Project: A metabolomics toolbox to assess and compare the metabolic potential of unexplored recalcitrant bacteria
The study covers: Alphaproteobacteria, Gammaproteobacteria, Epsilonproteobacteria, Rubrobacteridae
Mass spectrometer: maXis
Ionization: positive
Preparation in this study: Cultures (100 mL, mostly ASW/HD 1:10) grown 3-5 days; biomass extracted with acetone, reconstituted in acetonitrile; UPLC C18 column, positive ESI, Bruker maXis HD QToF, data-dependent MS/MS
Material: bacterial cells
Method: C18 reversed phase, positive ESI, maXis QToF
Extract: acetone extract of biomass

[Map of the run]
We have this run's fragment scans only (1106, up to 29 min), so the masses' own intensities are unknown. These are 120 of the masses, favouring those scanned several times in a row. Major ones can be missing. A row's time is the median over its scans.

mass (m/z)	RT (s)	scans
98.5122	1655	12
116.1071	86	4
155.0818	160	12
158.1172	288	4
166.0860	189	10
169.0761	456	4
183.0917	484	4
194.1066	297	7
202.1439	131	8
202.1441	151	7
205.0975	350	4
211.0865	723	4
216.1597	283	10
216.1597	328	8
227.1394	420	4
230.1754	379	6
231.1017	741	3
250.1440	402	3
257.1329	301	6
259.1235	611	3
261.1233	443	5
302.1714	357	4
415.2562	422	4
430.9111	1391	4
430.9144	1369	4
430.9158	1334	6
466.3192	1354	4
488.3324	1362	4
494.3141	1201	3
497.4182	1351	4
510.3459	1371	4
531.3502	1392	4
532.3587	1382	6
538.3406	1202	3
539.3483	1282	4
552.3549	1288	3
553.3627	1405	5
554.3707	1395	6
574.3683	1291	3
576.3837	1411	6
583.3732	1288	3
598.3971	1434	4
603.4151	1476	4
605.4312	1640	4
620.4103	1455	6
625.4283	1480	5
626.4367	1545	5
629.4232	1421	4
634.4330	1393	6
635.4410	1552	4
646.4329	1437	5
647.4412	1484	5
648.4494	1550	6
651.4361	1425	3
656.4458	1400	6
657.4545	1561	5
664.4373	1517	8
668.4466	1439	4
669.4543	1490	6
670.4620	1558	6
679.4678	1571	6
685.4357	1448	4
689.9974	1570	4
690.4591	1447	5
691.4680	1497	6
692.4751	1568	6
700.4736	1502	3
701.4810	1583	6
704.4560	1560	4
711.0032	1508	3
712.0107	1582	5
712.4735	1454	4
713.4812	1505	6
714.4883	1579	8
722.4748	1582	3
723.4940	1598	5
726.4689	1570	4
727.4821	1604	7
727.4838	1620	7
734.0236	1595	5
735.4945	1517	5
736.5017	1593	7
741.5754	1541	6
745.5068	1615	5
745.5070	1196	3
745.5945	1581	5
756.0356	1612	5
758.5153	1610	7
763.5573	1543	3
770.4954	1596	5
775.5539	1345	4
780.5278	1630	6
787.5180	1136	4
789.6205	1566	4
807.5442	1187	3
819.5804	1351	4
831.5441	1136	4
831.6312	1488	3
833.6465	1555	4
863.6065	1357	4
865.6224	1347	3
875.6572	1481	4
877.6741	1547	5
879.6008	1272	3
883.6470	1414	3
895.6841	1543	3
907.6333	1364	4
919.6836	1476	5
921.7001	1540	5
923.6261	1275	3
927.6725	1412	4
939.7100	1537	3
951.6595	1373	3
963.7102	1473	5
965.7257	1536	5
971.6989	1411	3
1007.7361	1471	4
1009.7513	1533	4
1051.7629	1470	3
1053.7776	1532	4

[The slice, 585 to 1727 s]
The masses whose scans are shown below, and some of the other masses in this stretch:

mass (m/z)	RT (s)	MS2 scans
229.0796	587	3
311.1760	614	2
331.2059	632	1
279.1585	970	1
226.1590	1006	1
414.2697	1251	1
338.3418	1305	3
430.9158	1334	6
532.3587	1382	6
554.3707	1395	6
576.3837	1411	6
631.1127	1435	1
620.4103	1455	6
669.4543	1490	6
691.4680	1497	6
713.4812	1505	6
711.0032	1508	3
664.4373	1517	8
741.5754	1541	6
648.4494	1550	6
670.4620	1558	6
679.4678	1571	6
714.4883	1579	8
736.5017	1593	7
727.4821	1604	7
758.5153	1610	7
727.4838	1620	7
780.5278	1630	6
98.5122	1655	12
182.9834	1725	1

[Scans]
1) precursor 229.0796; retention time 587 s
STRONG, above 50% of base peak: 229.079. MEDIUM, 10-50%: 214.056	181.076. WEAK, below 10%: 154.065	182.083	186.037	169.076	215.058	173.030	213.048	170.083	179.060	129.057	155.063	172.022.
Ion C13H13N2S+, likely [M+H]+ of C13H12N2S; structure open. Estimated probability 0.94.
Peak formulas, by exact mass:
- m/z 229.079 precursor
- m/z 214.056 C12H10N2S+•
- m/z 213.048 C12H9N2S+ (CH4 lost)
- m/z 186.037 C11H8NS+ (C2H5N lost)
- m/z 182.083 C12H10N2+•
- m/z 181.076 C12H9N2+ (CH4S lost)
- m/z 179.060 C12H7N2+
- m/z 173.030 C10H7NS+•
- m/z 172.022 C10H6NS+ (C3H7N lost)
- m/z 169.076 C11H9N2+ (C2H4S lost)
- m/z 154.065 C11H8N+ (C2H5NS lost)
Ranked candidates for C13H12N2S [M+H]+:
- 1-methyl-4-methylthio-beta-carboline, CSc1cnc(C)c2[nH]c3ccccc3c12, p=41%
- CSc1ccc2c(c1)[nH]c1c(C)nccc12 (in silico), p=3%
- CSc1cc2c([nH]c3ccccc32)c(C)n1 (in silico), p=3%
- none of these, p=53%

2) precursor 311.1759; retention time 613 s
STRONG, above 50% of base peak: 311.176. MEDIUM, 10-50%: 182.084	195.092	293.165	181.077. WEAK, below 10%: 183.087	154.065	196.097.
Ion C19H23N2O2+, likely [M+H]+ of C19H22N2O2; structure open. Estimated probability 0.98.
Peak formulas, by exact mass:
- m/z 311.176 precursor
- m/z 293.165 C19H21N2O+ (H2O lost)
- m/z 195.092 C13H11N2+
- m/z 182.084 C12H10N2+•
- m/z 181.077 C12H9N2+
- m/z 154.065 C11H8N+
Ranked candidates for C19H22N2O2 [M+H]+:
- O=C(O)CCCCCCCc1nccc2c1[nH]c1ccccc12 (in silico), p=17%
- none of these, p=83%

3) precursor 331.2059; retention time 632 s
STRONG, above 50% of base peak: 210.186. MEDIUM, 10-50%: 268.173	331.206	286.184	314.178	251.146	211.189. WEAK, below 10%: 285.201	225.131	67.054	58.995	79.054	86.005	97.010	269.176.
Ion formula C16H31N2O3S+; adduct and structure open. Estimated probability 0.96. Likely class: Carboxylic acids and derivatives.
Peak formulas, by exact mass:
- m/z 331.206 precursor
- m/z 314.178 C16H28NO3S+ (NH3 lost)
- m/z 286.184 C15H28NO2S+ (CH3NO lost)
- m/z 285.201 C15H29N2OS+ (CH2O2 lost)
- m/z 268.173 C15H26NOS+ (CH5NO2 lost)
- m/z 251.146 C15H23OS+
- m/z 225.131 C13H21OS+
- m/z 210.186 C13H24NO+
- m/z 97.010 C5H5S+
- m/z 86.005 C3H4NS+
- m/z 79.054 C6H7+
- m/z 67.054 C5H7+
- m/z 58.995 C2H3S+

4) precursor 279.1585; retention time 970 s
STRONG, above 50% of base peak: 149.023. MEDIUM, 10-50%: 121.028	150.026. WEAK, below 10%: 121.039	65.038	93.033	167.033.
Neutral formula C16H22O4 ([M+H]+); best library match Dibutyl phthalate, SMILES CCCCOC(=O)c1ccccc1C(=O)OCCCC. Ambiguous: Diisobutyl phthalate (CC(C)COC(=O)c1ccccc1C(=O)OCC(C)C) fits too. Compound class: Benzenoids / Benzene and substituted derivatives.
Peak formulas, by exact mass:
- m/z 149.023 C8H5O3+
- m/z 121.028 C7H5O2+
- m/z 93.033 C6H5O+

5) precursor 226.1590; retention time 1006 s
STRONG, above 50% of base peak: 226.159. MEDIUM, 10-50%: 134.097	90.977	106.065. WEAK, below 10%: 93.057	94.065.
Ion formula C16H20N+; adduct and structure open. Estimated probability 1.00.
Peak formulas, by exact mass:
- m/z 226.159 precursor
- m/z 134.097 C9H12N+ (C7H8 lost)
- m/z 106.065 C7H8N+
- m/z 94.065 C6H8N+
- m/z 93.057 C6H7N+•

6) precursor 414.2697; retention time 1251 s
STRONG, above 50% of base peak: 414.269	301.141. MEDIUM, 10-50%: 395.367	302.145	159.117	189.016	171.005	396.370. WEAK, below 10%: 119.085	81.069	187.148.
Tentatively Dioctyl Phthalate, CCCCCCCCOC(=O)c1ccccc1C(=O)OCCCCCCCC or a related isomer (C24H38O4, [M+Na]+). Estimated probability 0.50. Likely class: Benzene and substituted derivatives. The selected precursor is its M+1 isotope peak.

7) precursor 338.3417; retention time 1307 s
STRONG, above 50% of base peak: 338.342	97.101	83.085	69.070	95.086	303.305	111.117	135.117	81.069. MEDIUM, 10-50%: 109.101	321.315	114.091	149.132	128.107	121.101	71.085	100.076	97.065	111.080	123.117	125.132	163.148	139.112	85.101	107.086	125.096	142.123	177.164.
Ion formula C22H44NO+; adduct and structure open. Estimated probability 1.00. Likely class: Fatty Acyls.
Peak formulas, by exact mass:
- m/z 338.342 precursor
- m/z 321.315 C22H41O+ (NH3 lost)
- m/z 303.305 C22H39+ (H2O + NH3 lost)
- m/z 177.164 C13H21+
- m/z 163.148 C12H19+
- m/z 149.132 C11H17+
- m/z 142.123 C8H16NO+
- m/z 139.112 C9H15O+
- m/z 135.117 C10H15+
- m/z 128.107 C7H14NO+
- m/z 125.132 C9H17+
- m/z 125.096 C8H13O+
- m/z 123.117 C9H15+
- m/z 121.101 C9H13+
- m/z 114.091 C6H12NO+
- m/z 111.117 C8H15+
- m/z 111.080 C7H11O+
- m/z 109.101 C8H13+
- m/z 107.086 C8H11+
- m/z 100.076 C5H10NO+
- m/z 97.101 C7H13+
- m/z 97.065 C6H9O+
- m/z 95.086 C7H11+
- m/z 85.101 C6H13+
- m/z 83.085 C6H11+
- m/z 81.069 C6H9+
- m/z 71.085 C5H11+
- m/z 69.070 C5H9+

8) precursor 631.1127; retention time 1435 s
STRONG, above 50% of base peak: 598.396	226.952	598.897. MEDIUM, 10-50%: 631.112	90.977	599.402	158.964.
Reads as inorganic or metal-containing ion. Estimated probability 0.65.

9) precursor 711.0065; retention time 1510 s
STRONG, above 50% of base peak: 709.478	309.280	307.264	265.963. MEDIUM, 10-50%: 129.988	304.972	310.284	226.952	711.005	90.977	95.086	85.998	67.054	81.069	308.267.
Low-mass fragments fit 95.086 C7H11+, 81.069 C6H9+, 67.054 C5H7+.

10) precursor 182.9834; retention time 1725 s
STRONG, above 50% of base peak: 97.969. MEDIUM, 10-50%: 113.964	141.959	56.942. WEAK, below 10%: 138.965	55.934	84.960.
Reads as inorganic or metal-containing ion. Estimated probability 0.80.

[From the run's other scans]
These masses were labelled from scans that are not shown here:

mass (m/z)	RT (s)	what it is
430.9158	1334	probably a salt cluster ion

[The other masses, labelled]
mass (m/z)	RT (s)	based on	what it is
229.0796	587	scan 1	probably C13H12N2S [M+H]+
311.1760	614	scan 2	probably C19H22N2O2 [M+H]+
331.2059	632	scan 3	C16H31N2O3S+
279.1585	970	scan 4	putatively Dibutyl phthalate or an isomer, C16H22O4 [M+H]+, usually a lab contaminant
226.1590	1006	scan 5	C16H20N+
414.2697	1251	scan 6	perhaps an isotope peak of C24H38NaO4+
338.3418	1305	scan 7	C22H44NO+
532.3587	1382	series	probably an ethoxylated polymer, one of a series with steps of C2H4O
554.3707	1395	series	probably an ethoxylated polymer, one of a series with steps of C2H4O
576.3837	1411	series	probably an ethoxylated polymer, one of a series with steps of C2H4O
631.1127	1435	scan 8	probably an inorganic or metal-containing ion
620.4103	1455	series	probably an ethoxylated polymer, one of a series with steps of C2H4O
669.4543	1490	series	probably an ethoxylated polymer, one of a series with steps of C2H4O
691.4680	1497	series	probably an ethoxylated polymer, one of a series with steps of C2H4O
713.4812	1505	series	probably an ethoxylated polymer, one of a series with steps of C2H4O
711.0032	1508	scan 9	unknown
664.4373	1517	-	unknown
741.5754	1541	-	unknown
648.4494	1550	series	probably an ethoxylated polymer, one of a series with steps of C2H4O
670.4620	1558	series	probably an ethoxylated polymer, one of a series with steps of C2H4O
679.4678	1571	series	probably an ethoxylated polymer, one of a series with steps of C2H4O
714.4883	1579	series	probably an ethoxylated polymer, one of a series with steps of C2H4O
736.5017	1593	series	probably an ethoxylated polymer, one of a series with steps of C2H4O
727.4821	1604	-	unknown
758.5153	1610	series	probably an ethoxylated polymer, one of a series with steps of C2H4O
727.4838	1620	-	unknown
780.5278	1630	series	probably an ethoxylated polymer, one of a series with steps of C2H4O
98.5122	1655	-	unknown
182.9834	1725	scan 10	probably an inorganic or metal-containing ion